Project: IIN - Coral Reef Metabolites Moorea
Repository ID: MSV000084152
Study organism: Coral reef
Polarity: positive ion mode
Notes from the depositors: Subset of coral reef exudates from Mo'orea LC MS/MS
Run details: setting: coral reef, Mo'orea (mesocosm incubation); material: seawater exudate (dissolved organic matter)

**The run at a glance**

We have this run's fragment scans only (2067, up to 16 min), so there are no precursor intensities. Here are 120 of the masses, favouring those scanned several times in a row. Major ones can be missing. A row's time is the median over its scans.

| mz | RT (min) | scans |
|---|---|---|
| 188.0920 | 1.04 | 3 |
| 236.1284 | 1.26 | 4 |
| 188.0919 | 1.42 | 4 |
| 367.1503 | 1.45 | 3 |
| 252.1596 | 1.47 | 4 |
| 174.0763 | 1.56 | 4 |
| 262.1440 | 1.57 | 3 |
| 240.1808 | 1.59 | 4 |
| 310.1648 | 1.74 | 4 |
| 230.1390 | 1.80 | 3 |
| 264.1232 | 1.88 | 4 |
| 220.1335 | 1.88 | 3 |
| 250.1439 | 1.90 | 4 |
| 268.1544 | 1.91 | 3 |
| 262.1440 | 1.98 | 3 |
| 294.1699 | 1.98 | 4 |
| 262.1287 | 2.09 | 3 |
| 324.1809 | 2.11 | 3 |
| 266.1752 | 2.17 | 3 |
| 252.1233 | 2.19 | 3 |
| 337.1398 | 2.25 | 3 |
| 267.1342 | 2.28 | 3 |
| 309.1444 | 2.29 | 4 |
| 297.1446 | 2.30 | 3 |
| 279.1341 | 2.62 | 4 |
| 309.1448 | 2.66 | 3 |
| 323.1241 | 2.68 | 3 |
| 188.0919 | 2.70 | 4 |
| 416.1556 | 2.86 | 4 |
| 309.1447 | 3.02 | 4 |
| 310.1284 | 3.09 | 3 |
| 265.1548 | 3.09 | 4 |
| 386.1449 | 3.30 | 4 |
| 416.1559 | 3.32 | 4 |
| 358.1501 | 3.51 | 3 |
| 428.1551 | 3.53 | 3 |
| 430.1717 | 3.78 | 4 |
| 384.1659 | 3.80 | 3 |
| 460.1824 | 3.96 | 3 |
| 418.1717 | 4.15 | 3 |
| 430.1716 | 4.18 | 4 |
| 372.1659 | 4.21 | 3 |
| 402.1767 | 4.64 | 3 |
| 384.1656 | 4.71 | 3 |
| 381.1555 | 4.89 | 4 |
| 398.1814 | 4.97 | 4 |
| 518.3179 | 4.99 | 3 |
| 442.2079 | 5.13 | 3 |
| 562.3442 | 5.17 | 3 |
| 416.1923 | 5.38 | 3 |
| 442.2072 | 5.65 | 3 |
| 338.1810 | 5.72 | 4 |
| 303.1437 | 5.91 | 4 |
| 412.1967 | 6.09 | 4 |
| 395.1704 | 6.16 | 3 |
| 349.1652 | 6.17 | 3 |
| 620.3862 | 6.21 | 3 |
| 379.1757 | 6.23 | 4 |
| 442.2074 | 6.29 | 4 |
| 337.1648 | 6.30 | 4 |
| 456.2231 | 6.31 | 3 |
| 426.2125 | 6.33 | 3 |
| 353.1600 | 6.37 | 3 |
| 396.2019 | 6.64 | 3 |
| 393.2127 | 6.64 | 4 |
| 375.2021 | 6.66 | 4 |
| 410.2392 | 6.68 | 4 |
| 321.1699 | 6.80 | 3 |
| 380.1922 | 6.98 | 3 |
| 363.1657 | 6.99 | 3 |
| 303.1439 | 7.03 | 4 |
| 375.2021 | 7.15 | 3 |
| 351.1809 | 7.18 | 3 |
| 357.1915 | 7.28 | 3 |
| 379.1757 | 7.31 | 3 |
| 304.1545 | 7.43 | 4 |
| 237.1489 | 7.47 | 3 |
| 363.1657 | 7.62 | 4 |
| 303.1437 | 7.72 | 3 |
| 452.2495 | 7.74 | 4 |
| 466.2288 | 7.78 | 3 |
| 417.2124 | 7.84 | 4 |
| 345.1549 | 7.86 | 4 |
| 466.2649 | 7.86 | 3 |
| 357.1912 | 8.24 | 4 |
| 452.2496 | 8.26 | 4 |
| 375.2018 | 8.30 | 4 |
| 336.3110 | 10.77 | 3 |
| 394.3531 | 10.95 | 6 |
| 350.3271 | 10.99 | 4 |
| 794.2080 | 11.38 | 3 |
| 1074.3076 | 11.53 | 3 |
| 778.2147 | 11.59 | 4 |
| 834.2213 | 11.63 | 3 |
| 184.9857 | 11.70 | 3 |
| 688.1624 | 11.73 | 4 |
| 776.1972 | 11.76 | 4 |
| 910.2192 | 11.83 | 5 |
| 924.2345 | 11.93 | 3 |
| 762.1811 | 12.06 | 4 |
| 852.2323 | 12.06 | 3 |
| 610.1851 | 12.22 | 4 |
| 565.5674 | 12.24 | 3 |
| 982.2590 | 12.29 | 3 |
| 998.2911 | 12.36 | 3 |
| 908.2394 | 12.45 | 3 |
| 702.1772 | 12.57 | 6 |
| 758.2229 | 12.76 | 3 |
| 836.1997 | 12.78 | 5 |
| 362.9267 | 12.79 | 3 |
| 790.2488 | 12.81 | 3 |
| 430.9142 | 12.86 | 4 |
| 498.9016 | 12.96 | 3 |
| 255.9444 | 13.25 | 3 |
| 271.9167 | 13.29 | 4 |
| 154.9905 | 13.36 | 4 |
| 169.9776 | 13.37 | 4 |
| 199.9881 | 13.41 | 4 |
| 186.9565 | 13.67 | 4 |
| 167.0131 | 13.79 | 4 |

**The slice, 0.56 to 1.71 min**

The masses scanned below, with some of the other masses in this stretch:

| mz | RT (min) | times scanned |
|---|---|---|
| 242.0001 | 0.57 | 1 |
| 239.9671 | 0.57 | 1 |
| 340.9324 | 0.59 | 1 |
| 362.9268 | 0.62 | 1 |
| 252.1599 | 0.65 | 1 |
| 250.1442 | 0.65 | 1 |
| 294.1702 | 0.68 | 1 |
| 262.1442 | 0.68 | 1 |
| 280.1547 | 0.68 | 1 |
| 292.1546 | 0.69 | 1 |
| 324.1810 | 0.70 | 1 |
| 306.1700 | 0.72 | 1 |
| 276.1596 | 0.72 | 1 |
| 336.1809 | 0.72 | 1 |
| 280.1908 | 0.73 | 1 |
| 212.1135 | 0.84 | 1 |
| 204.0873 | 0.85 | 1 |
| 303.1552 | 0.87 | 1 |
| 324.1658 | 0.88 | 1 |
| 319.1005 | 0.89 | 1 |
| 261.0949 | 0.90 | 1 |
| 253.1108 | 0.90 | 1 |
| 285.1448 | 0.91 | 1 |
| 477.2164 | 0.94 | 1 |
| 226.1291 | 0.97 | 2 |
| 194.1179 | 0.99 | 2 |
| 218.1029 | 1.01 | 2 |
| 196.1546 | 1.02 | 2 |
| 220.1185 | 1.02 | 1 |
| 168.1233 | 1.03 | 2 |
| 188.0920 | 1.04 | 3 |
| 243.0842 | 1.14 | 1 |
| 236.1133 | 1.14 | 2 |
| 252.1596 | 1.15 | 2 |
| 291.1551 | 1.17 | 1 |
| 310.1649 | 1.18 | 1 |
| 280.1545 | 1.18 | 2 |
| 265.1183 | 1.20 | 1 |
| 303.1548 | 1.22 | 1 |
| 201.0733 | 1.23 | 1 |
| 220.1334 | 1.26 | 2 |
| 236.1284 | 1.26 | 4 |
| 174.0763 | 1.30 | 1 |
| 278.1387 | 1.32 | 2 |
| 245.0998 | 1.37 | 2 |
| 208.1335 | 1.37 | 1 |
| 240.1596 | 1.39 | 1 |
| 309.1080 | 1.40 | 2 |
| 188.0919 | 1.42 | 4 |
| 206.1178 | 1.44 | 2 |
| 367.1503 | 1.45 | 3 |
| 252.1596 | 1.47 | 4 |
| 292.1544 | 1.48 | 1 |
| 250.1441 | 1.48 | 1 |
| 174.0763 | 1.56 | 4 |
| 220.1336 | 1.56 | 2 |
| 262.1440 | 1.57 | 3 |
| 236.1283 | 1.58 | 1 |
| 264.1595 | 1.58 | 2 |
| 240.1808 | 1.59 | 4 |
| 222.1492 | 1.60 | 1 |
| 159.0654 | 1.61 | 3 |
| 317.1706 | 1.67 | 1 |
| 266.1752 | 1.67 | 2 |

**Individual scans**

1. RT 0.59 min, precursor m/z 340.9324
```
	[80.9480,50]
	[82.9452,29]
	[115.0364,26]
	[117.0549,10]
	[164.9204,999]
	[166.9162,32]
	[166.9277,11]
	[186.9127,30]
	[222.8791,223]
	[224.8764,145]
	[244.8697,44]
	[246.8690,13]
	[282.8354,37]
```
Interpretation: Likely inorganic or metal-containing ion. Confidence 0.80.

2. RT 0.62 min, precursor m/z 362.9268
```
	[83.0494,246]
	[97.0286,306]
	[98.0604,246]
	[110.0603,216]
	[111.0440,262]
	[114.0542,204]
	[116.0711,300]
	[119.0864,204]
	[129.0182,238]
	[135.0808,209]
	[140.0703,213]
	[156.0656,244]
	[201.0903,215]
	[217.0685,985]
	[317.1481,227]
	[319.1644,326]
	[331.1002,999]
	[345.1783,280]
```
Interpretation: Likely salt cluster ion. A better scan would help confirm this. Confidence 0.78.

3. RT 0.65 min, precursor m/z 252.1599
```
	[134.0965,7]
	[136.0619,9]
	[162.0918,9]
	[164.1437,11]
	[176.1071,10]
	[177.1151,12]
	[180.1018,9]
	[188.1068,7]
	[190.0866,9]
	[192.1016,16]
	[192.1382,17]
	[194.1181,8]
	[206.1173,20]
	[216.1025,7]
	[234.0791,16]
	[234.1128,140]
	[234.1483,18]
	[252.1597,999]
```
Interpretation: Best ion formula, uncertain: C14H22NO3+.

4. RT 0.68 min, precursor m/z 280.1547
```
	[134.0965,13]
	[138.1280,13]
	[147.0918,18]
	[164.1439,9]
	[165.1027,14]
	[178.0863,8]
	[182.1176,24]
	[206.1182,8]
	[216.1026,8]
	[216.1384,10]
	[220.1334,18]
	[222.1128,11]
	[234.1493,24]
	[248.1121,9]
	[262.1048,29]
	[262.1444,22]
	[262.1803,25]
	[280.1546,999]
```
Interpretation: Best ion formula, uncertain: C15H22NO4+. Confidence 0.82.
Assigned peaks:
  280.1546: C15H22NO4+ precursor
  262.1444: C15H20NO3+
  234.1493: C14H20NO2+
  222.1128: C12H16NO3+
  220.1334: C13H18NO2+
  216.1384: C14H18NO+
  216.1026: C13H14NO2+
  206.1182: C12H16NO2+
  182.1176: C10H16NO2+
  178.0863: C10H12NO2+
  164.1439: C11H18N+
  138.1280: C9H16N+
  134.0965: C9H12N+

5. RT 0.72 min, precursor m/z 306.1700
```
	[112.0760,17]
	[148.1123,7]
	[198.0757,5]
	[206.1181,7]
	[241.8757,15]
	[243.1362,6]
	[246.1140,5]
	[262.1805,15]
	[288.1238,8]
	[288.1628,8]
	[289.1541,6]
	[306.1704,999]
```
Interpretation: Best ion formula, uncertain: C17H24NO4+. Confidence 0.78.
Assigned peaks:
  306.1704: C17H24NO4+ precursor
  262.1805: C16H24NO2+
  206.1181: C12H16NO2+
  198.0757: C9H12NO4+
  148.1123: C10H14N+
  112.0760: C6H10NO+

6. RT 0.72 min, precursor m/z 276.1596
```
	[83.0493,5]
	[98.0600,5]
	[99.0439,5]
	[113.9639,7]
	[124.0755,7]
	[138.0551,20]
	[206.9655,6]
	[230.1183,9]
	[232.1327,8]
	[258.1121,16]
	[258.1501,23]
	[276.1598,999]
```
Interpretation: Ion formula C16H22NO3+; adduct and structure open. Confidence 0.99.
Assigned peaks:
  276.1598: C16H22NO3+ precursor
  232.1327: C14H18NO2+
  230.1183: C14H16NO2+
  138.0551: C7H8NO2+
  124.0755: C7H10NO+
  99.0439: C5H7O2+
  98.0600: C5H8NO+
  83.0493: C5H7O+

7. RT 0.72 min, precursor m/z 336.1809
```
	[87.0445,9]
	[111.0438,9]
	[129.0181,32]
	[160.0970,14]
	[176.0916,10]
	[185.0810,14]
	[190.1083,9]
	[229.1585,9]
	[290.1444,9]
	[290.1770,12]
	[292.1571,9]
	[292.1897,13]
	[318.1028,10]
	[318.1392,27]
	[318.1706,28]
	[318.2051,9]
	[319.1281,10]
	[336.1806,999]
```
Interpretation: C18H26NO5+; most likely C18H25NO5 as [M+H]+. No structure assigned. Confidence 0.77.
Possible structures for C18H25NO5 [M+H]+ (probability):
  4-[(4-carboxy-3,7-dimethyloctanoyl)amino]benzoic acid, CC(C)CCC(C(=O)O)C(C)CC(=O)Nc1ccc(C(=O)O)cc1, p=0.13
  4-[(4-carboxy-3-methylnonanoyl)amino]benzoic acid, CCCCCC(C(=O)O)C(C)CC(=O)Nc1ccc(C(=O)O)cc1, p=0.10
  COC1=C(C)C(=O)OC1C1OC2CCCN3C(=O)CCC3C2C1C, p=0.03
  something else, p=0.74
Assigned peaks:
  336.1806: C18H26NO5+ precursor
  318.1706: C18H24NO4+
  229.1585: C16H21O+
  190.1083: C8H16NO4+
  185.0810: C9H13O4+
  176.0916: C7H14NO4+
  160.0970: C7H14NO3+
  129.0181: C5H5O4+
  111.0438: C6H7O2+
  87.0445: C4H7O2+

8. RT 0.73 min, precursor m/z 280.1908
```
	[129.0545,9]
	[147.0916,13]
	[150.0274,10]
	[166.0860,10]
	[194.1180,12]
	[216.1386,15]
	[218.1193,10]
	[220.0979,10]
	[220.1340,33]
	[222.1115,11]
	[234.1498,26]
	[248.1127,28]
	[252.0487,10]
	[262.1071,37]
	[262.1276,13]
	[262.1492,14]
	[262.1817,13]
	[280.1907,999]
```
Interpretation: Best ion formula, uncertain: C16H26NO3+. Confidence 0.79.
Assigned peaks:
  280.1907: C16H26NO3+ precursor
  234.1498: C14H20NO2+
  220.1340: C13H18NO2+
  216.1386: C14H18NO+
  194.1180: C11H16NO2+
  166.0860: C9H12NO2+
  129.0545: C6H9O3+

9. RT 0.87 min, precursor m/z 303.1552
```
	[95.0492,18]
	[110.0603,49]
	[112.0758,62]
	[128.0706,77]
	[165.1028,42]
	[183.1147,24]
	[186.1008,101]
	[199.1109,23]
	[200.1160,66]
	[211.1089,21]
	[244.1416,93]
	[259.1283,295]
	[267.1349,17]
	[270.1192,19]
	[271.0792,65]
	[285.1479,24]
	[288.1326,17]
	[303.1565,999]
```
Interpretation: [M+H]+ of C13H22N2O6; a weak lead is CN=C1CC(O)(CO)CC(NC(C(=O)O)C(C)O)=C1OC or something close to it. Confidence 0.68.
Possible structures for C13H22N2O6 [M+H]+ (probability):
  CN=C1CC(O)(CO)CC(NC(C(=O)O)C(C)O)=C1OC, p=0.09
  COC1=C(NCC(C)O)CC(O)(CO)CC1=NCC(=O)O, p=0.03
  something else, p=0.88
Assigned peaks:
  303.1565: C13H23N2O6+ precursor
  267.1349: C13H19N2O4+
  259.1283: C11H19N2O5+
  211.1089: C10H15N2O3+
  165.1028: C9H13N2O+
  128.0706: C6H10NO2+
  112.0758: C6H10NO+
  110.0603: C6H8NO+
  95.0492: C6H7O+

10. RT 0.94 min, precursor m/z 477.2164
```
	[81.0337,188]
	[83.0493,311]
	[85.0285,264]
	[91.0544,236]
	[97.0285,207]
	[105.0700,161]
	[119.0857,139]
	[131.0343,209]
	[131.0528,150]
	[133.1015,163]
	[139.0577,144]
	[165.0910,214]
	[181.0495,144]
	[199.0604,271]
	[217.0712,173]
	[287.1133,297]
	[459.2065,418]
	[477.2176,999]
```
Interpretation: Mass differences fit H2O to 459.2065. Small ions: 133.1015 C10H13+, 131.0343 C5H7O4+, 119.0857 C9H11+, 105.0700 C8H9+, 97.0285 C5H5O2+, 91.0544 C7H7+, 85.0285 C4H5O2+, 83.0493 C5H7O+, 81.0337 C5H5O+. Tentative formulas, best first: C22H37O9S+ 0.25.

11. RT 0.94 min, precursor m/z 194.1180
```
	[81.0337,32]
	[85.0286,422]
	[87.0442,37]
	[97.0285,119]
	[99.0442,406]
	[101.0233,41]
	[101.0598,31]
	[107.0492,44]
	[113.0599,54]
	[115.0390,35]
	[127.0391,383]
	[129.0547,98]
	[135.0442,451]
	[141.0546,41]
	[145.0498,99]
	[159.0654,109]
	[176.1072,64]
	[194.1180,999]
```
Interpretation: Mass differences fit H2O to 176.1072, C3H9N to 135.0442. Tentative formulas, best first: C11H16NO2+ 0.74. The first would be C11H15NO2 as [M+H]+. Assuming C11H16NO2+: peaks explained: 176.1072 C11H14NO+, 135.0442 C8H7O2+, 113.0599 C6H9O2+, 107.0492 C7H7O+, 101.0598 C5H9O2+, 99.0442 C5H7O2+, 97.0285 C5H5O2+, 87.0442 C4H7O2+, 85.0286 C4H5O2+, 81.0337 C5H5O+.

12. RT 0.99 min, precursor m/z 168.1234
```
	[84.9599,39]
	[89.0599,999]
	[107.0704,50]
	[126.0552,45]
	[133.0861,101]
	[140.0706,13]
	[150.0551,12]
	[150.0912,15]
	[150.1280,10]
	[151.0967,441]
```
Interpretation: Likely Triethylene glycol, OCCOCCOCCO (C6H14O4, [M+NH4]+). Confidence 0.81. Class: Organooxygen compounds.
Possible structures for C6H14O4 [M+NH4]+ (probability):
  Triethylene glycol, OCCOCCOCCO, p=0.81
  something else, p=0.19
Assigned peaks:
  151.0967: C6H15O4+
  133.0861: C6H13O3+
  107.0704: C4H11O3+ (piece *OCCOCCO)
  89.0599: C4H9O2+ (piece *CCOCCO)

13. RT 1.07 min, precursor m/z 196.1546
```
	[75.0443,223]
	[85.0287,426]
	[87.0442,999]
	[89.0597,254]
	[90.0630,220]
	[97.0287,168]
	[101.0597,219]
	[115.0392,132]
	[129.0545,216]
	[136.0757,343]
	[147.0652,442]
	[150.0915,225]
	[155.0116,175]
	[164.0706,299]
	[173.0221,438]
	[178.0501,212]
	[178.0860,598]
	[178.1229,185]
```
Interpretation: Best ion formula, uncertain: C8H22NO4+.

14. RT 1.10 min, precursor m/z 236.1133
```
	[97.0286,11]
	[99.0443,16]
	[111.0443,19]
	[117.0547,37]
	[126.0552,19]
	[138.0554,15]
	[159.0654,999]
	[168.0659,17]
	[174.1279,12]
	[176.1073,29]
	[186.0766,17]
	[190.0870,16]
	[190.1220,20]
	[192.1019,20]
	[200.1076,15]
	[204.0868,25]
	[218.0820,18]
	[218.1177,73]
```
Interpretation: Likely triacetin, CC(=O)OCC(COC(C)=O)OC(C)=O (C9H14O6, [M+NH4]+). Confidence 0.81.
Possible structures for C9H14O6 [M+NH4]+ (probability):
  triacetin, CC(=O)OCC(COC(C)=O)OC(C)=O, p=0.81
  1,1-diacetyloxypropan-2-yl acetate, CC(=O)OC(C)C(OC(C)=O)OC(C)=O, p=0.04
  something else, p=0.15
Assigned peaks:
  159.0654: C7H11O4+

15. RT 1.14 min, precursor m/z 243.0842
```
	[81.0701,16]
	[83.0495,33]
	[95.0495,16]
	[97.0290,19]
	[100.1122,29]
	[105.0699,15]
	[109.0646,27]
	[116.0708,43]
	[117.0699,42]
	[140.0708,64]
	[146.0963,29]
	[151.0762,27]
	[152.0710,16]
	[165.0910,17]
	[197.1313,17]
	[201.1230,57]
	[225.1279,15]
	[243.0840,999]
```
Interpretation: Best ion formula, uncertain: C9H16NaO6+.

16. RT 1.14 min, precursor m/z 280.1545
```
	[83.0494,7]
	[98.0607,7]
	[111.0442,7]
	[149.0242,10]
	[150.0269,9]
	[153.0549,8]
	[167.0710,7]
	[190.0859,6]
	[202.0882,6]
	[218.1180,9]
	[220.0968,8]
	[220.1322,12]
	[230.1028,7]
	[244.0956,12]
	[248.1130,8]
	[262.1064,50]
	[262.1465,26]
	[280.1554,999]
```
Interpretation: Best ion formula, uncertain: C15H22NO4+. Confidence 0.85.
Assigned peaks:
  280.1554: C15H22NO4+ precursor
  220.0968: C12H14NO3+
  218.1180: C13H16NO2+
  190.0859: C11H12NO2+
  167.0710: C9H11O3+
  153.0549: C8H9O3+
  149.0242: C8H5O3+
  111.0442: C6H7O2+
  98.0607: C5H8NO+
  83.0494: C5H7O+

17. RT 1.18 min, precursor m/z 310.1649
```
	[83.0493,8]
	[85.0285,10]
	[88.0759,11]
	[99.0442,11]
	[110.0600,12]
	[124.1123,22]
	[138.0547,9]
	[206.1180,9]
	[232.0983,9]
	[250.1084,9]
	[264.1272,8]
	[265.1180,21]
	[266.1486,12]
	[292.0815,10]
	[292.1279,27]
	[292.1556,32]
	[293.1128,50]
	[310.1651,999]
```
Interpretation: Best ion formula, uncertain: C16H24NO5+. This ion alone may not settle the call. Confidence 0.55.
Assigned peaks:
  310.1651: C16H24NO5+ precursor
  292.1556: C16H22NO4+
  250.1084: C13H16NO4+
  206.1180: C12H16NO2+
  138.0547: C7H8NO2+
  124.1123: C8H14N+
  110.0600: C6H8NO+
  99.0442: C5H7O2+
  88.0759: C4H10NO+
  85.0285: C4H5O2+
  83.0493: C5H7O+

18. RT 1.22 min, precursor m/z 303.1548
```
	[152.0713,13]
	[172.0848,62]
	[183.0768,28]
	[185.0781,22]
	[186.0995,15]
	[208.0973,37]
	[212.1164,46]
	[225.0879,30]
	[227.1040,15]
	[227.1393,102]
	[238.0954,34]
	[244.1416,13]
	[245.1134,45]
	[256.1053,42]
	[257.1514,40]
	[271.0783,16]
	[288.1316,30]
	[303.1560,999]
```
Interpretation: Tentative formulas, best first: C13H23N2O6+ 0.67. The first would be C13H22N2O6 as [M+H]+. Assuming C13H23N2O6+: fragment formulas: 245.1134 C10H17N2O5+, 227.1393 C11H19N2O3+, 225.0879 C10H13N2O4+, 208.0973 C11H14NO3+, 183.0768 C8H11N2O3+, 152.0713 C8H10NO2+.

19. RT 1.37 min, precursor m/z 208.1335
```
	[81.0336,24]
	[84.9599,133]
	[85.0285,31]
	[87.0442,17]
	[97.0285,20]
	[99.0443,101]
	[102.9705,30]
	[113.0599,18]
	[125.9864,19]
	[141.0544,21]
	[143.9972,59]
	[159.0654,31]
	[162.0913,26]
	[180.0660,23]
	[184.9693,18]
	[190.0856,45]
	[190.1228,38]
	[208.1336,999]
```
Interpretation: Best ion formula, uncertain: C12H18NO2+. The call may need more than this one scan.

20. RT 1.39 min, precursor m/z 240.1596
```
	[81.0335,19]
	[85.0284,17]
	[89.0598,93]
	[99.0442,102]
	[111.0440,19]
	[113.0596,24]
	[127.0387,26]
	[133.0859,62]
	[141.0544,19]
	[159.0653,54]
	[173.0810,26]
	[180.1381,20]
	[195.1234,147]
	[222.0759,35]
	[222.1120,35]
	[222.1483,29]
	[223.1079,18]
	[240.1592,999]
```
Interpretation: Mass differences fit H2O to 222.1483, C2H4O2 to 180.1381. Small ions: 141.0544 C7H9O3+, 133.0859 C6H13O3+, 127.0387 C6H7O3+, 113.0596 C6H9O2+, 111.0440 C6H7O2+, 99.0442 C5H7O2+, 89.0598 C4H9O2+, 85.0284 C4H5O2+, 81.0335 C5H5O+.

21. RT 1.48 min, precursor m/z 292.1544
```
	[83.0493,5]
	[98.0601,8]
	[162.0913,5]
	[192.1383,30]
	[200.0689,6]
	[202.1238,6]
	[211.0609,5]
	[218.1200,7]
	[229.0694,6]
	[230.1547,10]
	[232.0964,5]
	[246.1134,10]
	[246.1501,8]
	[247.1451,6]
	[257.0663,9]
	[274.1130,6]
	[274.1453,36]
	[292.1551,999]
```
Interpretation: Ion formula C16H22NO4+; adduct and structure open.

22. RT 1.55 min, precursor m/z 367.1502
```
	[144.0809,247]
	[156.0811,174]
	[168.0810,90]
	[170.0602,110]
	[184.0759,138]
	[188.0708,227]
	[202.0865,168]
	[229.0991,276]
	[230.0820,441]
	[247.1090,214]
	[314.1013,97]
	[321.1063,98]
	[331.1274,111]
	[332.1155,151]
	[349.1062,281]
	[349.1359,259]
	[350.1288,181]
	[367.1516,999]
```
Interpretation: Small ions: 156.0811 C11H10N+, 144.0809 C10H10N+.

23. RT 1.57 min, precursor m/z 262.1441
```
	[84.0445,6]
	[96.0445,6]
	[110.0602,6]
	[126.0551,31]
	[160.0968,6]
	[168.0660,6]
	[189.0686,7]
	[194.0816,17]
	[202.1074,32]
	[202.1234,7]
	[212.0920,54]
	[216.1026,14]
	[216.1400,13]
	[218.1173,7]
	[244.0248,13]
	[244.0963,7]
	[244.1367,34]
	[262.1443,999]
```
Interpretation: Best ion formula, uncertain: C15H20NO3+. A better scan would help confirm this.

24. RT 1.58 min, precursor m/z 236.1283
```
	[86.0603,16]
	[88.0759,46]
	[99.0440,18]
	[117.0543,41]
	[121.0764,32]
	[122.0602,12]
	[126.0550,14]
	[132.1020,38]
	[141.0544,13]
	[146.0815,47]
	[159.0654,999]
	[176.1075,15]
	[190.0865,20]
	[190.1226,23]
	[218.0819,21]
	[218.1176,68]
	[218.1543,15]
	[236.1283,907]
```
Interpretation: Best ion formula, uncertain: C13H18NO3+. A better scan would help confirm this.

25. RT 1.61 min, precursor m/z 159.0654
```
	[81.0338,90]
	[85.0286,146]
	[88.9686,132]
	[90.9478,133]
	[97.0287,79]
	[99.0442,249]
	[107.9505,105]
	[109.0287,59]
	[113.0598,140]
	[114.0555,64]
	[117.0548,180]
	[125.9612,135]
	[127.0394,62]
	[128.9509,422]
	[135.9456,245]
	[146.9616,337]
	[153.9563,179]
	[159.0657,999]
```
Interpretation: Ion formula C7H11O4+; adduct and structure open. May be an in-source fragment.

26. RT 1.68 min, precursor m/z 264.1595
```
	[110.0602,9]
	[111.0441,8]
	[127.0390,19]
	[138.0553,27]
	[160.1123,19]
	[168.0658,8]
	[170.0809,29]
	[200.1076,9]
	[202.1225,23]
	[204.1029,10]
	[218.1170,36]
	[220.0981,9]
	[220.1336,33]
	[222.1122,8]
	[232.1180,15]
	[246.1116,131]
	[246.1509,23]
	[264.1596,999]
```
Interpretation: Ion formula C15H22NO3+; adduct and structure open. Confidence 0.91.
Assigned peaks:
  264.1596: C15H22NO3+ precursor
  222.1122: C12H16NO3+
  220.1336: C13H18NO2+
  220.0981: C12H14NO3+
  218.1170: C13H16NO2+
  204.1029: C12H14NO2+
  202.1225: C13H16NO+
  200.1076: C13H14NO+
  170.0809: C8H12NO3+
  168.0658: C8H10NO3+
  160.1123: C11H14N+
  138.0553: C7H8NO2+
  127.0390: C6H7O3+
  111.0441: C6H7O2+
  110.0602: C6H8NO+

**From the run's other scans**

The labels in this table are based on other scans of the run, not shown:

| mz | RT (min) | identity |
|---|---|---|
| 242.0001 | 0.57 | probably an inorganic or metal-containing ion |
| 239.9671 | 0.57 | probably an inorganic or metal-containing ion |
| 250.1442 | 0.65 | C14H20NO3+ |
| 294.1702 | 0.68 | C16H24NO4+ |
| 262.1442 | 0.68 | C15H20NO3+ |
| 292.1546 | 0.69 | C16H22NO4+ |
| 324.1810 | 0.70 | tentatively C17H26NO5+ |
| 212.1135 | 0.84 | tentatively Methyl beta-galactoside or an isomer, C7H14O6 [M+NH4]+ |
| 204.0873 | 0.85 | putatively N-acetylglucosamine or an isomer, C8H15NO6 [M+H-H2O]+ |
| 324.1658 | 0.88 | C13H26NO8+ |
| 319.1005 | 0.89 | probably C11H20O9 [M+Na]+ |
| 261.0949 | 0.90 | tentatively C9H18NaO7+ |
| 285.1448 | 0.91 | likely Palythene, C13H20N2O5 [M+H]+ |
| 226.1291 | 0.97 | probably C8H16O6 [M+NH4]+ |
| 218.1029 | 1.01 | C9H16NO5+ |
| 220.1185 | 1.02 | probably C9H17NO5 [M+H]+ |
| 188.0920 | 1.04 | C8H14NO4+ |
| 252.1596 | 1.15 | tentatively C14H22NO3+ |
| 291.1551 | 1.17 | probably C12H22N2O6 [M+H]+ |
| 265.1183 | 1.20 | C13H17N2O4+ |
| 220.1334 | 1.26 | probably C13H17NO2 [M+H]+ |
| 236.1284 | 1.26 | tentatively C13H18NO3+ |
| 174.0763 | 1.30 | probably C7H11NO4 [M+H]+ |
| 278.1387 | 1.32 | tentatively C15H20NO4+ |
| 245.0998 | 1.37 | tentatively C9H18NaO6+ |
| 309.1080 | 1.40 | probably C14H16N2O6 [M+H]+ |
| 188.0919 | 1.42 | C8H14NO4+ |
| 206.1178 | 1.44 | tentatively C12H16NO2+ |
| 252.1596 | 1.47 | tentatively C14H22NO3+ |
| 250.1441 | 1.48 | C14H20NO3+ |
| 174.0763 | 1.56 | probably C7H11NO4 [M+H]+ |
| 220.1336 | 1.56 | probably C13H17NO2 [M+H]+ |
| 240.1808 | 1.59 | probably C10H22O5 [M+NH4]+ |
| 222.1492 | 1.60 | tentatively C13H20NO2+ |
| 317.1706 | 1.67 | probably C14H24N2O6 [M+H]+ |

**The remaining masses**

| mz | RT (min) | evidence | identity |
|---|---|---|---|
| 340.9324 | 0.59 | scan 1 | probably an inorganic or metal-containing ion |
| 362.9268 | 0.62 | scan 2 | probably a salt cluster ion |
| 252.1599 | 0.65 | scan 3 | tentatively C14H22NO3+ |
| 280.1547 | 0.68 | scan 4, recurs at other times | tentatively C15H22NO4+ (perhaps background, or a peak's tail) |
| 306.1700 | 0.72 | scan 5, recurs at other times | tentatively C17H24NO4+ (perhaps background, or a peak's tail) |
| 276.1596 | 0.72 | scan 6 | C16H22NO3+ |
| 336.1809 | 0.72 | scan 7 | probably C18H25NO5 [M+H]+ |
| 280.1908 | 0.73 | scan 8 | tentatively C16H26NO3+ |
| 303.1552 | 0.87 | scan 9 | tentatively CN=C1CC(O)(CO)CC(NC(C(=O)O)C(C)O)=C1OC or an isomer, C13H22N2O6 [M+H]+ |
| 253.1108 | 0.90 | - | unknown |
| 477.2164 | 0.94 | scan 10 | unknown |
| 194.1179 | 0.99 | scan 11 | unknown |
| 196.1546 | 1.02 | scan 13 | tentatively C8H22NO4+ |
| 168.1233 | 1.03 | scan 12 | likely Triethylene glycol, C6H14O4 [M+NH4]+, usually a lab contaminant |
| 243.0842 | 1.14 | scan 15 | tentatively C9H16NaO6+ |
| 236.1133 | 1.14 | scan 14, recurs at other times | likely triacetin, C9H14O6 [M+NH4]+ (perhaps background, or a peak's tail) |
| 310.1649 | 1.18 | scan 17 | tentatively C16H24NO5+ |
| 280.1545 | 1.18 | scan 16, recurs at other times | tentatively C15H22NO4+ (perhaps background, or a peak's tail) |
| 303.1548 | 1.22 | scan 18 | unknown |
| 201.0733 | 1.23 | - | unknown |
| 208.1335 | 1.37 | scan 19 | tentatively C12H18NO2+ |
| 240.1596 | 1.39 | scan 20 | unknown |
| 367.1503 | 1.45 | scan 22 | unknown |
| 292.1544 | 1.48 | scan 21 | probably C16H22NO4+ |
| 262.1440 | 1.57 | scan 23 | tentatively C15H20NO3+ |
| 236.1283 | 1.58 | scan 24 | tentatively C13H18NO3+ |
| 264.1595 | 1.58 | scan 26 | C15H22NO3+ |
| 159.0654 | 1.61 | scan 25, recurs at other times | probably C7H11O4+ (perhaps background, or a peak's tail) |
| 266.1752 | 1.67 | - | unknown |